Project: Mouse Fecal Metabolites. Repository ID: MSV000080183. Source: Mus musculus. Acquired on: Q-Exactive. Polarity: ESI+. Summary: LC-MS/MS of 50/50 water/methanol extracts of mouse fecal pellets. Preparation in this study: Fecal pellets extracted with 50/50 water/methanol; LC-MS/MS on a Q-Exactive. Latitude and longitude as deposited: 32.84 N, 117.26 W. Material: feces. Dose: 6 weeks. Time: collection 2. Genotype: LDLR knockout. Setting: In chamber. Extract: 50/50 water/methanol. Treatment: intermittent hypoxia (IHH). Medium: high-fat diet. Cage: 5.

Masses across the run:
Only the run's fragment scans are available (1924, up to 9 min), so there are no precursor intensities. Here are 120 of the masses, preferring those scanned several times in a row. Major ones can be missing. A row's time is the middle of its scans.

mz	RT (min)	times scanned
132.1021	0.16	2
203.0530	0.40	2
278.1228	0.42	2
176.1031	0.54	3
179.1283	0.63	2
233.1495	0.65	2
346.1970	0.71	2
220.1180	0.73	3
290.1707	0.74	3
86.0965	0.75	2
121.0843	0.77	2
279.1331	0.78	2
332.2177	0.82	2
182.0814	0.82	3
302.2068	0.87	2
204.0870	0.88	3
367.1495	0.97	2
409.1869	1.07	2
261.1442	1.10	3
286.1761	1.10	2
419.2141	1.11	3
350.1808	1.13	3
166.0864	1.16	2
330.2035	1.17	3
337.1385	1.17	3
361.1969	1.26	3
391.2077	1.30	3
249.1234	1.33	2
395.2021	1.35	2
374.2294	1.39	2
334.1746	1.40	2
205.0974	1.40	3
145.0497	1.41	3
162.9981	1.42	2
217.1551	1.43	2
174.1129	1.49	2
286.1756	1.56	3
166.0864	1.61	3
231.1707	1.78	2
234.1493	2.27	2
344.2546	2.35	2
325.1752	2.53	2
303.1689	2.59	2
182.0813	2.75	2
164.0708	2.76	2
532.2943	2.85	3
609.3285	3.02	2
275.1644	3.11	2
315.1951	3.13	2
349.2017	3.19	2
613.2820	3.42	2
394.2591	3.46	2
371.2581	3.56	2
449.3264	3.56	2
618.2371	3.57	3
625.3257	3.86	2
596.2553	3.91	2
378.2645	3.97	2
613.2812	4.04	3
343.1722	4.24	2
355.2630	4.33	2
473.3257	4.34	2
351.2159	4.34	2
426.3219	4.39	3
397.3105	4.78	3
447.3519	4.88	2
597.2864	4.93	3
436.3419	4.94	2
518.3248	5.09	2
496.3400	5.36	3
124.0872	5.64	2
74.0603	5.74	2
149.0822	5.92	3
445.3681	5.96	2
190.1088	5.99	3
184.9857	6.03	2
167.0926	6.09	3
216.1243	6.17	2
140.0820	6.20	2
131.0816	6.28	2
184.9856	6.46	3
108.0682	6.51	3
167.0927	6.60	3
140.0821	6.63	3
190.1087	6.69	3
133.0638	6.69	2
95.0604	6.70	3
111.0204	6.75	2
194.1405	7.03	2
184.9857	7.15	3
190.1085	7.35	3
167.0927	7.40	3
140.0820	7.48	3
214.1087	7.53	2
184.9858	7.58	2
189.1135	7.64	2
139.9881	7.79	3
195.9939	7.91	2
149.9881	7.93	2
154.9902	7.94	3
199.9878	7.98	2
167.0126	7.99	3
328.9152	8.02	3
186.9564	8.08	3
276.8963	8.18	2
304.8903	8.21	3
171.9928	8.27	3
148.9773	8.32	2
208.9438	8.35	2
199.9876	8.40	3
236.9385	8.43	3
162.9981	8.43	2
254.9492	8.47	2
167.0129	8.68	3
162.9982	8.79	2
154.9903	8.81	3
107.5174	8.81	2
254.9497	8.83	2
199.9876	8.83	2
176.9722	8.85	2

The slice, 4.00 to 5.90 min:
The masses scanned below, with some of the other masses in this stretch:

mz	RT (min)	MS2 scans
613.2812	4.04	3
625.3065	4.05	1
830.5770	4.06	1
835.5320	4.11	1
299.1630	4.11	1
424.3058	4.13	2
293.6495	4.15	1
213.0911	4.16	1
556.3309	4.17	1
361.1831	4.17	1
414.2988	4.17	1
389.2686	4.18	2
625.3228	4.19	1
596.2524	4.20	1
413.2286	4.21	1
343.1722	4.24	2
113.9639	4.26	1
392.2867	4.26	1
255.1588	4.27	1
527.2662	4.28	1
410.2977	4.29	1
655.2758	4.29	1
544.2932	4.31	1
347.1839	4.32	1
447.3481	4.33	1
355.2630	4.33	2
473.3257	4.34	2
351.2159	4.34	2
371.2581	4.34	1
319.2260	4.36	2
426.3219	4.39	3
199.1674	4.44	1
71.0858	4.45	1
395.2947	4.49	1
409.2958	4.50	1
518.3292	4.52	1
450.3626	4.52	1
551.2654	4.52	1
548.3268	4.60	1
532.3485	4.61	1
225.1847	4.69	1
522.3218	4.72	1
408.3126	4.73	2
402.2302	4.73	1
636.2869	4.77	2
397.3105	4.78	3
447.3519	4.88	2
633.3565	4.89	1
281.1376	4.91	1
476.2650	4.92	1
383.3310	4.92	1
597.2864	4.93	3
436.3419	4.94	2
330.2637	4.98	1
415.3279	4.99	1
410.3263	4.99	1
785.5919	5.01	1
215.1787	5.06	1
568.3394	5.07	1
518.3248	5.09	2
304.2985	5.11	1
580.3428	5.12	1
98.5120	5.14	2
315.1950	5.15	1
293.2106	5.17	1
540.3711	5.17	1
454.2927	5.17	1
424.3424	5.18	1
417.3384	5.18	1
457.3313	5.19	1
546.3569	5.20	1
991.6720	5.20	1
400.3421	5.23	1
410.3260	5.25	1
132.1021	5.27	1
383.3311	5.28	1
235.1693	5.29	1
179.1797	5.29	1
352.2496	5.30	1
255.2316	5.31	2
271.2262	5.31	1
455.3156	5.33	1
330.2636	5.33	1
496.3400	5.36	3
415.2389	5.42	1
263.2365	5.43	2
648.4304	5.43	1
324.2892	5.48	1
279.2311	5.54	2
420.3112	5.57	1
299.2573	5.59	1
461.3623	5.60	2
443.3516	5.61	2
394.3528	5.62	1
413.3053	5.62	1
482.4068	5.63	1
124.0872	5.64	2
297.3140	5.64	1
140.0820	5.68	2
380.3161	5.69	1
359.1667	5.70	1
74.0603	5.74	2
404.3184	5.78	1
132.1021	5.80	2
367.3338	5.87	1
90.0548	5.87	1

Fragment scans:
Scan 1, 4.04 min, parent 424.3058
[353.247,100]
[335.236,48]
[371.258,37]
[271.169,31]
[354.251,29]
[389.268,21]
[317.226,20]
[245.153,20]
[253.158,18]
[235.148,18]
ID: [M+NH4]+ of C24H38O5; best candidate, uncertain: 7-Ketodeoxycholic acid, CC(CCC(=O)O)C1CCC2C3C(=O)CC4CC(O)CCC4(C)C3CC(O)C12C. (p = 0.67). Likely class: Steroids and steroid derivatives.
Fragment ions: 335.236 = C24H31O+ | 353.247 = C24H33O2+ | 371.258 = C24H35O3+ loss of 2 H2O + NH3 | 389.268 = C24H37O4+ loss of H2O + NH3
Chance of each structure for C24H38O5 [M+NH4]+: 7-Ketodeoxycholic acid, CC(CCC(=O)O)C1CCC2C3C(=O)CC4CC(O)CCC4(C)C3CC(O)C12C: 0.67 | none of these: 0.33

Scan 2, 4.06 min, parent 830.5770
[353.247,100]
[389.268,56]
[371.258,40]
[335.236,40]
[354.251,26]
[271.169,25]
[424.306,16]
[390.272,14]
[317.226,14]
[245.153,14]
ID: Elutes with scan 1, and together they fit one molecule, C24H38O5, as [M+NH4]+ there and [2M+NH4]+ here. From this scan alone: [2M+NH4]+ of C24H38O5; best candidate, uncertain: 3-alpha-7-beta-12-keto, CC(CCC(=O)O)C1CCC2C3C(O)CC4CC(O)CCC4(C)C3CC(=O)C12C. (p = 0.52). Likely class: Steroids and steroid derivatives. Another ion of the same compound would help confirm this.
Fragment ions: 245.153 = C16H21O2+ | 271.169 = C18H23O2+ | 317.226 = C24H29+ | 335.236 = C24H31O+ | 353.247 = C24H33O2+ | 371.258 = C24H35O3+ | 389.268 = C24H37O4+ | 424.306 = C24H42NO5+

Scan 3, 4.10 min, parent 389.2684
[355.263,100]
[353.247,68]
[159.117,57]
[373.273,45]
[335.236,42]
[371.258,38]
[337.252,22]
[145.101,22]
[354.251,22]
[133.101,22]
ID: The ion is C24H37O4+. (p = 0.99). Likely class: Steroids and steroid derivatives.
Fragment ions: 133.101 = C10H13+ | 145.101 = C11H13+ | 159.117 = C12H15+ | 335.236 = C24H31O+ loss of 3 H2O | 353.247 = C24H33O2+ loss of 2 H2O | 371.258 = C24H35O3+ loss of H2O

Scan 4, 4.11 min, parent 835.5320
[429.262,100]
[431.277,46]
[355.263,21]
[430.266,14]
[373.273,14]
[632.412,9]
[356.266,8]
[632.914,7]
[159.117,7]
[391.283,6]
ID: Appears at about the same time as scan 1, and together they fit one molecule, C24H38O5, as [M+NH4]+ there and [2M+Na]+ here. So this ion is probably C48H76NaO10+.
Fragment ions: 159.117 = C12H15+

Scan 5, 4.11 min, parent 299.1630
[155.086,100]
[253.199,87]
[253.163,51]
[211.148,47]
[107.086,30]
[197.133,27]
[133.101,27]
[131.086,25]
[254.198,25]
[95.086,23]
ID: Small ions: 155.086 C12H11+, 133.101 C10H13+, 131.086 C10H11+, 107.086 C8H11+, 95.086 C7H11+. No confident formula. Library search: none.

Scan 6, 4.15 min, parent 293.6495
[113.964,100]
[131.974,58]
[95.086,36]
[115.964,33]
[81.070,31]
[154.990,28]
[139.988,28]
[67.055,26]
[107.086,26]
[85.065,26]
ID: Small ions: 81.070 C6H9+, 67.055 C5H7+. No confident formula. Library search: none.

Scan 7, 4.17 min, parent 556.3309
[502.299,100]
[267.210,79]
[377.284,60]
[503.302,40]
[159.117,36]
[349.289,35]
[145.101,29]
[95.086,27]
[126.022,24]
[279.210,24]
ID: C29H50NO7S+; most likely C29H49NO7S as [M+H]+. No structure assigned. (p = 0.86). Likely class: Steroids and steroid derivatives.
Fragment ions: 95.086 = C7H11+ | 126.022 = C2H8NO3S+ | 145.101 = C11H13+ | 159.117 = C12H15+ | 267.210 = C20H27+ | 279.210 = C21H27+ | 349.289 = C26H37+ | 377.284 = C27H37O+ | 502.299 = C29H44NO4S+ loss of 3 H2O

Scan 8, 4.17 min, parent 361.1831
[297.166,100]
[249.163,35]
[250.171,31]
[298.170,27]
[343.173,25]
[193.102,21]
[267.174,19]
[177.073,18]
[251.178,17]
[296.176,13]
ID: Mass differences fit H2O to 343.173, CH2O2 + H2O to 297.166. Tentative formulas, best first: C21H29O3S+, score 0.41. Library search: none.

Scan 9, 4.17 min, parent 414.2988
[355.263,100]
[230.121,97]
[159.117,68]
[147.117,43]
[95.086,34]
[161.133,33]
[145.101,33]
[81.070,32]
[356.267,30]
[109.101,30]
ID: [M+H-2H2O]+ of C26H43NO5; a weak lead is Glycoursodeoxycholic acid, CC(CCC(=O)NCC(=O)O)C1CCC2C3C(O)CC4CC(O)CCC4(C)C3CCC12C or something close to it. (p = 0.68). Likely class: Steroids and steroid derivatives.
Fragment ions: 81.070 = C6H9+ | 95.086 = C7H11+ | 109.101 = C8H13+ | 145.101 = C11H13+ | 147.117 = C11H15+ | 159.117 = C12H15+ | 161.133 = C12H17+ | 355.263 = C24H35O2+ loss of C2H5NO
Chance of each structure: Glycoursodeoxycholic acid, CC(CCC(=O)NCC(=O)O)C1CCC2C3C(O)CC4CC(O)CCC4(C)C3CCC12C as [M+H-2H2O]+: 0.20 | Glycohyodeoxycholic acid, CC(CCC(=O)NCC(=O)O)C1CCC2C3CC(O)C4CC(O)CCC4(C)C3CCC12C as [M+H-2H2O]+: 0.08 | CC(CCC(=O)O)C1CCC2C3C(O)CC4CC(OC(=O)CN)CCC4(C)C3CCC12C as [M+H-2H2O]+: 0.07 | CC(CCC(=O)NCC(=O)O)C1CCC2C3CC=C4CC(O)CCC4(C)C3CCC12C as [M+H-H2O]+: 0.04 | none of these: 0.61

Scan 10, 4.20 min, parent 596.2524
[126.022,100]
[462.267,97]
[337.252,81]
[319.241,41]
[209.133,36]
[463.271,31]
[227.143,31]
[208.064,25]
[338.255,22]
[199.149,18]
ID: [M+H]+ of C26H45NO10S2; a weak lead is 3-Sulfocholyltaurine, CC(CCC(=O)NCCS(=O)(=O)O)C1CCC2C3C(O)CC4CC(OS(=O)(=O)O)CCC4(C)C3CC(O)C12C or something close to it. (p = 0.52). Likely class: Steroids and steroid derivatives.
Fragment ions: 126.022 = C2H8NO3S+ | 199.149 = C15H19+ | 208.064 = C7H14NO4S+ | 209.133 = C16H17+ | 227.143 = C16H19O+ | 319.241 = C24H31+ | 337.252 = C24H33O+ | 462.267 = C22H40NO9+
Chance of each structure for C26H45NO10S2 [M+H]+: 3-Sulfocholyltaurine, CC(CCC(=O)NCCS(=O)(=O)O)C1CCC2C3C(O)CC4CC(OS(=O)(=O)O)CCC4(C)C3CC(O)C12C: 0.40 | CC(CCC(=O)NCCS(=O)(=O)O)C1CCC2C3C(OS(=O)(=O)O)CC4CC(O)CCC4(C)C3CC(O)C12C: 0.13 | CC(CCC(=O)NCCS(=O)(=O)O)C1CCC2C3C(OS(=O)(=O)O)C(O)C4CC(O)CCC4(C)C3CCC12C: 0.06 | none of these: 0.41

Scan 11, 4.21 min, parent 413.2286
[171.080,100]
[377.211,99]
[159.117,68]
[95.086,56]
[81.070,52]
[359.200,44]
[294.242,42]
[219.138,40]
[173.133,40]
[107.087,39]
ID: Ion formula probably C25H33O5+. (p = 0.78).
Fragment ions: 81.070 = C6H9+ | 95.086 = C7H11+ | 159.117 = C12H15+ | 171.080 = C12H11O+ | 173.133 = C13H17+ | 219.138 = C14H19O2+ | 359.200 = C25H27O2+ loss of 3 H2O | 377.211 = C25H29O3+ loss of 2 H2O

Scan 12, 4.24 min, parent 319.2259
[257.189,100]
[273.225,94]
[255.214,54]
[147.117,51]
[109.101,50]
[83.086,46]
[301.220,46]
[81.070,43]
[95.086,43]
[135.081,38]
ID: Small ions: 147.117 C11H15+, 109.101 C8H13+, 95.086 C7H11+, 83.086 C6H11+, 81.070 C6H9+. No confident formula. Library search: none.

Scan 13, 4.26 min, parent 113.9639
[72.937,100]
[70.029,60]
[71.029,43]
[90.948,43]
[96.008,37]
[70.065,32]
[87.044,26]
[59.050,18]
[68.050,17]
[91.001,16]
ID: Probably not a sample metabolite as such: iron adduct ion, FeC2H4NO+. A better scan would help confirm this. (p = 0.95)

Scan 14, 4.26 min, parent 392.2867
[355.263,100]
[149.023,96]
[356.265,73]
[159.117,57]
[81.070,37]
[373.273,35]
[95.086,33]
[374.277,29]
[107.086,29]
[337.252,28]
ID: C24H39O4+; most likely C24H38O4 as [M+H]+. No structure assigned. (p = 0.76) Likely class: Steroids and steroid derivatives. What was isolated is the M+1 isotope of that ion.

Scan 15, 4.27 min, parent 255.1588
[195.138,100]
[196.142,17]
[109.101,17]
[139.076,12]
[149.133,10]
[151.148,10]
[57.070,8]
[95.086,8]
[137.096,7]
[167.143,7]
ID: C14H23O4+; most likely C14H22O4 as [M+H]+. No structure assigned. (p = 0.90).
Fragment ions: 57.070 = C4H9+ | 95.086 = C7H11+ | 109.101 = C8H13+ | 137.096 = C9H13O+ | 139.076 = C8H11O2+ | 149.133 = C11H17+ | 151.148 = C11H19+ | 167.143 = C11H19O+ loss of C3H4O3 | 195.138 = C12H19O2+ loss of C2H4O2

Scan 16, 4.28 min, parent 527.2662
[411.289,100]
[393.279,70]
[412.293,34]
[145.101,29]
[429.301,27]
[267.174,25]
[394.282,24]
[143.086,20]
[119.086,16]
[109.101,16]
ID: C27H43O8S+; most likely C27H42O8S as [M+H]+. No structure assigned. (p = 0.76). Likely class: Steroids and steroid derivatives.
Fragment ions: 109.101 = C8H13+ | 119.086 = C9H11+ | 143.086 = C11H11+ | 145.101 = C11H13+ | 267.174 = C19H23O+ | 429.301 = C27H41O4+ loss of H2O4S

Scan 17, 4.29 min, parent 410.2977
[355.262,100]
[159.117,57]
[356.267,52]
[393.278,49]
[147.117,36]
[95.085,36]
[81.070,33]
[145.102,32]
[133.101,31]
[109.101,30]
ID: [M+H]+ of C24H40O5; probably Muricholic acid, CC(CCC(=O)O)C1CCC2C3C(O)C(O)C4CC(O)CCC4(C)C3CCC12C or a near isomer. (p = 0.81) Likely class: Steroids and steroid derivatives. What was isolated is the M+1 isotope of that ion.

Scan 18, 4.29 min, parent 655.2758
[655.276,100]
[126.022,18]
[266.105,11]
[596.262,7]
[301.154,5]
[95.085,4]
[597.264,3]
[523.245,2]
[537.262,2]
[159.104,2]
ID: Small ions: 95.085 C7H11+. No confident formula. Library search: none.

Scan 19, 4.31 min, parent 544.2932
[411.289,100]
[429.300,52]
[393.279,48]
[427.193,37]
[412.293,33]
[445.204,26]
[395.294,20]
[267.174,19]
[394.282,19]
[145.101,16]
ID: Comes out with scan 16, and together they fit one molecule, C27H42O8S, as [M+H]+ there and [M+NH4]+ here. That would make the ion C27H46NO8S+.

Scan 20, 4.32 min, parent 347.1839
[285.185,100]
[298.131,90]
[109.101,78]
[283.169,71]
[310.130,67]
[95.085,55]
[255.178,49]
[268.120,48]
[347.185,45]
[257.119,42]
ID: Ion formula probably C20H27O5+. A better scan would help confirm this.

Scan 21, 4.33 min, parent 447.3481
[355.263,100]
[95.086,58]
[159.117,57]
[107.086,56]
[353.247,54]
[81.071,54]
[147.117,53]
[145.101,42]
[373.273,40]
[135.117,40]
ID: Ion formula probably C28H47O4+. A better scan would help confirm this. Some main peaks are unassigned, so the spectrum may be mixed.

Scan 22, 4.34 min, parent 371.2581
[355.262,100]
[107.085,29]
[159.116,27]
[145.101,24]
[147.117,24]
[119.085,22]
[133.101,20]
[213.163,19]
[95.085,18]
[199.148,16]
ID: The ion is C24H35O3+. (p = 1.00). Likely class: Steroids and steroid derivatives.
Fragment ions: 95.085 = C7H11+ | 107.085 = C8H11+ | 119.085 = C9H11+ | 133.101 = C10H13+ | 145.101 = C11H13+ | 147.117 = C11H15+ | 159.116 = C12H15+ | 199.148 = C15H19+ | 213.163 = C16H21+

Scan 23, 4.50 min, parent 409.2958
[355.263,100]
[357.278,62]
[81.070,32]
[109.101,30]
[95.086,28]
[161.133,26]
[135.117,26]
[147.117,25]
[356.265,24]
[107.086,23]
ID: C24H40O5, [M+H]+: cholic acid or an isomer (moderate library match). CC(CCC(=O)O)C1CCC2C3C(O)CC4CC(O)CCC4(C)C3CC(O)C12C Could also be Muricholic acid (CC(CCC(=O)O)C1CCC2C3C(O)C(O)C4CC(O)CCC4(C)C3CCC12C). Belongs to Steroids and steroid derivatives.
Fragment ions: 81.070 = C6H9+ | 95.086 = C7H11+ | 107.086 = C8H11+ | 109.101 = C8H13+ | 135.117 = C10H15+ | 147.117 = C11H15+ | 161.133 = C12H17+ | 355.263 = C24H35O2+ loss of 3 H2O

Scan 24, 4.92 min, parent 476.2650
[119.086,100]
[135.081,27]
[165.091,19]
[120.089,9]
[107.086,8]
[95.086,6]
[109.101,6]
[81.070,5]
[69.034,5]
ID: Formula C26H34O7 ([M+NH4]+), rings plus double bonds: 10. No structure assigned.
Fragment ions: 69.034 = C4H5O+ | 81.070 = C6H9+ | 95.086 = C7H11+ | 107.086 = C8H11+ | 109.101 = C8H13+ | 119.086 = C9H11+ | 135.081 = C9H11O+ | 165.091 = C10H13O2+

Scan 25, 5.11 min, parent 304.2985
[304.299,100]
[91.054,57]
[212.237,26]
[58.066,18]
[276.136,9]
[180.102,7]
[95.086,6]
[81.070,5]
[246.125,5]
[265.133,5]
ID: Small ions: 95.086 C7H11+, 91.054 C7H7+, 81.070 C6H9+, 58.066 C3H8N+. Tentative formulas, best first: C21H38N+, score 0.19. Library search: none.

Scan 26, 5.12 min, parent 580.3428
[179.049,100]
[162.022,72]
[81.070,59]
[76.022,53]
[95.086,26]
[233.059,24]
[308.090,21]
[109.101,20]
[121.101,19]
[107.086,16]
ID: C30H50N3O6S+; most likely C30H49N3O6S as [M+H]+. No structure assigned. (p = 0.88). Likely class: Carboxylic acids and derivatives.
Fragment ions: 76.022 = C2H6NS+ | 81.070 = C6H9+ | 95.086 = C7H11+ | 107.086 = C8H11+ | 109.101 = C8H13+ | 121.101 = C9H13+ | 162.022 = C5H8NO3S+
Chance of each structure for C30H49N3O6S [M+H]+: CC(C)=CCCC(C)=CCCC(C)=CCCC(C)=CCSCC(NC(=O)CCC(N)C(=O)O)C(=O)NCC(=O)O: 0.47 | CC(C)=CCCC(C)=CCCC(C)=CCCC(C)=CCNC(CCC(=O)NC(CS)C(=O)NCC(=O)O)C(=O)O: 0.14 | none of these: 0.39

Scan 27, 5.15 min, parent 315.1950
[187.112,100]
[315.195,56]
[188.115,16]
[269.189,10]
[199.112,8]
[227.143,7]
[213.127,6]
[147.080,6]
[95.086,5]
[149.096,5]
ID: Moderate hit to 1,4a-dimethyl-9-oxo-7-propan-2-yl-3,4,10,10a-tetrahydro-2H-phenanthrene-1-carboxylic acid, CC(C)c1ccc2c(c1)C(=O)CC1C(C)(C(=O)O)CCCC21C; C20H26O3 as [M+H]+. The formula is firmer than the structure. Belongs to Lipids and lipid-like molecules / Prenol lipids.
Fragment ions: 147.080 = C10H11O+ | 187.112 = C13H15O+ | 199.112 = C14H15O+ | 213.127 = C15H17O+ | 227.143 = C16H19O+ loss of C4H8O2 | 269.189 = C19H25O+ loss of CH2O2 | 315.195 = C20H27O3+ precursor

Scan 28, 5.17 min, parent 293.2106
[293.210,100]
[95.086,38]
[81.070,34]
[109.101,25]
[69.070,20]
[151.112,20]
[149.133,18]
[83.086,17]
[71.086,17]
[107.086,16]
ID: The ion is C18H29O3+. (p = 1.00). Likely class: Fatty Acyls.
Fragment ions: 69.070 = C5H9+ | 71.086 = C5H11+ | 81.070 = C6H9+ | 83.086 = C6H11+ | 95.086 = C7H11+ | 107.086 = C8H11+ | 109.101 = C8H13+ | 149.133 = C11H17+ | 151.112 = C10H15O+ | 293.210 = C18H29O3+ precursor

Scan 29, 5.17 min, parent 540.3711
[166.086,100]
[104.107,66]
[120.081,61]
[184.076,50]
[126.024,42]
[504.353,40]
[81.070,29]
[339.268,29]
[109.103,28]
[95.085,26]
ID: C33H49NO5, [M+H]+: Phenylalanine conjugated chenodeoxycholic acid or an isomer (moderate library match). CC12CCC(O)CC1CC(O)C1C2CCC2(C)C(C(C)CCC(=O)NC(Cc3ccccc3)C(=O)O)CCC12 Alternative with the same formula: Phe-DCA (CC(CCC(=O)NC(Cc1ccccc1)C(=O)O)C1CCC2C3CCC4CC(O)CCC4(C)C3CC(O)C12C). Belongs to Steroids and steroid derivatives.
Fragment ions: 81.070 = C6H9+ | 95.085 = C7H11+ | 104.107 = C5H14NO+ | 120.081 = C8H10N+ | 166.086 = C9H12NO2+ | 339.268 = C24H35O+

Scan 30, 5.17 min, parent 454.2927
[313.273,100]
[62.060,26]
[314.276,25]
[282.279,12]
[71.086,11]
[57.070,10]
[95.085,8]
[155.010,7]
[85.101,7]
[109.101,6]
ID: Fragments are those of a lysophosphatidylethanolamine. Mass fits LPE 16:0, C21H44NO7P, as [M+H]+.
Fragment ions: 57.070 = C4H9+ | 62.060 = C2H8NO+ | 71.086 = C5H11+ | 85.101 = C6H13+ | 95.085 = C7H11+ | 109.101 = C8H13+ | 155.010 = C3H8O5P+ | 282.279 = C18H36NO+ | 313.273 = C19H37O3+

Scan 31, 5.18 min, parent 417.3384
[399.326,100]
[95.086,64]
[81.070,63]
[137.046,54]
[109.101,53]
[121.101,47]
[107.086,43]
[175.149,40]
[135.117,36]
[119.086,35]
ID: The ion is C27H45O3+. (p = 1.00). Likely class: Steroids and steroid derivatives.
Fragment ions: 81.070 = C6H9+ | 95.086 = C7H11+ | 107.086 = C8H11+ | 109.101 = C8H13+ | 119.086 = C9H11+ | 121.101 = C9H13+ | 135.117 = C10H15+ | 175.149 = C13H19+ | 399.326 = C27H43O2+ loss of H2O

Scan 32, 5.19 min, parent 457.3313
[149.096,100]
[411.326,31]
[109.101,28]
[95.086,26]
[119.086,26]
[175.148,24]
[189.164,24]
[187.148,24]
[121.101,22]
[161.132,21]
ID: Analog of Betulonic acid (C=C(C)C1CCC2(C(=O)O)CCC3(C)C(CCC4C5(C)CCC(=O)C(C)(C)C5CCC43C)C12); mass difference +1.9793, +O -CH2. So [M+H]+ of C29H44O4. Treat the relationship as a lead only.
Fragment ions: 95.086 = C7H11+ | 109.101 = C8H13+ | 119.086 = C9H11+ | 121.101 = C9H13+ | 149.096 = C10H13O+ | 161.132 = C12H17+ | 175.148 = C13H19+ | 187.148 = C14H19+ | 189.164 = C14H21+ | 411.326 = C28H43O2+ loss of CH2O2

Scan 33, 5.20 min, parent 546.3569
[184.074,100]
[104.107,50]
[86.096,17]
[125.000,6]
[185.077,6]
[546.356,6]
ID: [M+H]+ of LPC 20:3, C28H52NO7P (rule-based lipid annotation). Double-bond position and branching are not determined.
Fragment ions: 86.096 = C5H12N+ | 104.107 = C5H14NO+ | 125.000 = C2H6O4P+ | 184.074 = C5H15NO4P+ | 546.356 = C28H53NO7P+ precursor

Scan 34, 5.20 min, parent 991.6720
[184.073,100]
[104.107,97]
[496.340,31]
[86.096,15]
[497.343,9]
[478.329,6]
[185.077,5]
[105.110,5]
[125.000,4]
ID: The ion is C48H101N2O14P2+. (p = 0.98). Likely class: Glycerophospholipids.
Fragment ions: 86.096 = C5H12N+ | 104.107 = C5H14NO+ | 125.000 = C2H6O4P+ | 184.073 = C5H15NO4P+

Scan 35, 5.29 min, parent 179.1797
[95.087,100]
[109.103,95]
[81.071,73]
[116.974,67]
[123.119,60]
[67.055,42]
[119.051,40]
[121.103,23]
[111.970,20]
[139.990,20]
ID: The ion is C13H23+. A better scan would help confirm this.

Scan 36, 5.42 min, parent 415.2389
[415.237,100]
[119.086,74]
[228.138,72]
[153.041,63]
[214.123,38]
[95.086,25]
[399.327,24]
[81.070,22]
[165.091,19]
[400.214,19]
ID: Small ions: 119.086 C9H11+, 95.086 C7H11+, 81.070 C6H9+. No confident formula. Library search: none.

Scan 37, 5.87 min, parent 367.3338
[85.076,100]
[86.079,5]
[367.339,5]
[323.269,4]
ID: [M+H]+ of C22H42N2O2; a weak lead is 12-hydroxy-N-pyrrolidin-1-yloctadec-9-enamide, CCCCCCC(O)CC=CCCCCCCCC(=O)NN1CCCC1 or something close to it. (p = 0.54).
Fragment ions: 85.076 = C4H9N2+ | 323.269 = C19H35N2O2+ loss of C3H8

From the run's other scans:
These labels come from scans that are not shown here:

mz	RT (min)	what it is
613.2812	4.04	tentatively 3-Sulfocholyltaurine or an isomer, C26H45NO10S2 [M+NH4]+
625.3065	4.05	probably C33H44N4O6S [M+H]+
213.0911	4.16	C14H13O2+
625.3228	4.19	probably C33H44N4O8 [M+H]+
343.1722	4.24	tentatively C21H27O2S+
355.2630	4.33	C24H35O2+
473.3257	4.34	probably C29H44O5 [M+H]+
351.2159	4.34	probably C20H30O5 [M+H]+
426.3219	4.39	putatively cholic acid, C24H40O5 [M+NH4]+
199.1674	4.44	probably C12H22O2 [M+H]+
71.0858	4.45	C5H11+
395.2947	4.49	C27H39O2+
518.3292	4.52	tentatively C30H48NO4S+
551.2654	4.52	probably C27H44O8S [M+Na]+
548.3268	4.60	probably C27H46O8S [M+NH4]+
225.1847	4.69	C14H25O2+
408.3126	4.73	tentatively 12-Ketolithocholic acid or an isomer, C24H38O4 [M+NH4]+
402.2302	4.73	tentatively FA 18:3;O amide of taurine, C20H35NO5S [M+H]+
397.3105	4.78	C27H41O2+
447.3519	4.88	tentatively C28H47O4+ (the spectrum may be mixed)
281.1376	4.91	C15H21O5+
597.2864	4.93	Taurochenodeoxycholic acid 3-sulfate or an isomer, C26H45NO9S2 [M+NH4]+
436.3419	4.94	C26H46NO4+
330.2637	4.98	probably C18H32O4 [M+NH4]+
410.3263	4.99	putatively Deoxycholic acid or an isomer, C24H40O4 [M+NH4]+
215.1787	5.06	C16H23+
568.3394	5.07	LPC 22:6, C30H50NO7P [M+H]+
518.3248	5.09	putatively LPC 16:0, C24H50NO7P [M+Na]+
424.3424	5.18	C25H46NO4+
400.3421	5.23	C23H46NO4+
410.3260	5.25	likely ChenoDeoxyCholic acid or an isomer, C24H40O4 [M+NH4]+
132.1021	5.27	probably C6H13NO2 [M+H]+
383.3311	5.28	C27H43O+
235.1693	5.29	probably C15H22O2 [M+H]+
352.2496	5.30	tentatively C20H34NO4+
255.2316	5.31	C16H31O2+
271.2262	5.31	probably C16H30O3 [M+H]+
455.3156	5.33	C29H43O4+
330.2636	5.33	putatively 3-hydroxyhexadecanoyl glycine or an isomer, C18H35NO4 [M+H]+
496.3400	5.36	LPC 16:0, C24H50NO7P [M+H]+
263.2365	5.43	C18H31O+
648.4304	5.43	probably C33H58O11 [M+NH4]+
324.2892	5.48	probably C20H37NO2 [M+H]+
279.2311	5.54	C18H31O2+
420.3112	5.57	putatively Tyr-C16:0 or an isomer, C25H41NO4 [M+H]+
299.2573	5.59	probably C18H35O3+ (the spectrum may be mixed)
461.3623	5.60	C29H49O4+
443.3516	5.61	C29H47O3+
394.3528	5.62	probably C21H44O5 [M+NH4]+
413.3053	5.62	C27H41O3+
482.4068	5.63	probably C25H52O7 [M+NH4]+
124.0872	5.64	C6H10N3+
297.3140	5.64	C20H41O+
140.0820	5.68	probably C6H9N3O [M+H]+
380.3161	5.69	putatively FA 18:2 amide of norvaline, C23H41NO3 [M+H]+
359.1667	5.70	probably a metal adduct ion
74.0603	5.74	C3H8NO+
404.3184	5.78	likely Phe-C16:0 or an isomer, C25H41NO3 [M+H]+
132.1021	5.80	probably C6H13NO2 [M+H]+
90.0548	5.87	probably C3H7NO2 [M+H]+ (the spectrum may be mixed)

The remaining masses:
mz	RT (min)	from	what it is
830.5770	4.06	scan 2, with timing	tentatively 3-alpha-7-beta-12-keto, C24H38O5 [2M+NH4]+, though it may just be [2M+NH4]+ of the molecule that gives 424.3058 (tentatively 7-Ketodeoxycholic acid)
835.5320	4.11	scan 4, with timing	probably [2M+Na]+ of the molecule that gives 424.3058 (tentatively 7-Ketodeoxycholic acid)
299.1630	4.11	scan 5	no label
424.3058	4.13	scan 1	tentatively 7-Ketodeoxycholic acid, C24H38O5 [M+NH4]+
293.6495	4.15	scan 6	no label
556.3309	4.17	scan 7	probably C29H49NO7S [M+H]+
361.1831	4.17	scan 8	no label
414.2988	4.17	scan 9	tentatively Glycoursodeoxycholic acid or an isomer, C26H43NO5 [M+H-2H2O]+
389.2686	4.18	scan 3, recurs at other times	C24H37O4+ (perhaps background, or a peak's tail)
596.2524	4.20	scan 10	tentatively 3-Sulfocholyltaurine or an isomer, C26H45NO10S2 [M+H]+
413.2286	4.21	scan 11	tentatively C25H33O5+
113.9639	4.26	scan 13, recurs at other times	probably an iron adduct ion (perhaps background, or a peak's tail)
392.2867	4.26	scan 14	perhaps an isotope peak of C24H39O4+
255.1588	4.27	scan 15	probably C14H22O4 [M+H]+
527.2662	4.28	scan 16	probably C27H42O8S [M+H]+
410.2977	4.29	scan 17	perhaps an isotope peak of C24H41O5+
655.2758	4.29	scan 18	no label
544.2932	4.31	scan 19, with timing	probably [M+NH4]+ of the molecule that gives 527.2662 (C27H42O8S)
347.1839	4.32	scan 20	tentatively C20H27O5+
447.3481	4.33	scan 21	tentatively C28H47O4+ (the spectrum may be mixed)
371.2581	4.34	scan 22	C24H35O3+
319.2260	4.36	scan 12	no label
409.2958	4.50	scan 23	tentatively cholic acid or an isomer, C24H40O5 [M+H]+
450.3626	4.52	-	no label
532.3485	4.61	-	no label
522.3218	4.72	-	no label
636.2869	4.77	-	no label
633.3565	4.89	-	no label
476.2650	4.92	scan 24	probably C26H34O7 [M+NH4]+
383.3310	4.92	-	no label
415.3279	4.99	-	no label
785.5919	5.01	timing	probably [2M+H]+ of the molecule that gives 410.3263 (putatively Deoxycholic acid or an isomer)
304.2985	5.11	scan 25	no label
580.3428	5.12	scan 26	probably C30H49N3O6S [M+H]+
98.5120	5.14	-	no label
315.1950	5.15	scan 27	tentatively 1,4a-dimethyl-9-oxo-7-propan-2-yl-3,4,10,10a-tetrahydro-2H-phenanthrene-1-carboxylic acid or an isomer, C20H26O3 [M+H]+
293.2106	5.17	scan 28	C18H29O3+
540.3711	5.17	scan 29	tentatively Phenylalanine conjugated chenodeoxycholic acid or an isomer, C33H49NO5 [M+H]+
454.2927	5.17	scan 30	LPE 16:0, C21H44NO7P [M+H]+
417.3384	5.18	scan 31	C27H45O3+
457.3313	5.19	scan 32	probably C29H44O4 [M+H]+
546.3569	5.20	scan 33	LPC 20:3, C28H52NO7P [M+H]+
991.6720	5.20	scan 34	C48H101N2O14P2+
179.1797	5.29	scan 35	probably C13H23+
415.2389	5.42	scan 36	no label
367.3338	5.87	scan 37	tentatively 12-hydroxy-N-pyrrolidin-1-yloctadec-9-enamide or an isomer, C22H42N2O2 [M+H]+

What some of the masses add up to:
- At 4.13 min, 2 masses probably come from one molecule, tentatively 7-Ketodeoxycholic acid (C24H38O5): 424.3058 [M+NH4]+ and 835.5320 [2M+Na]+.
- At 4.28 min, 2 masses probably come from one molecule, C27H42O8S: 527.2662 [M+H]+ and 544.2932 [M+NH4]+.
- At 4.99 min, 2 masses probably come from one molecule, putatively Deoxycholic acid or an isomer (C24H40O4): 410.3263 [M+NH4]+ and 785.5919 [2M+H]+.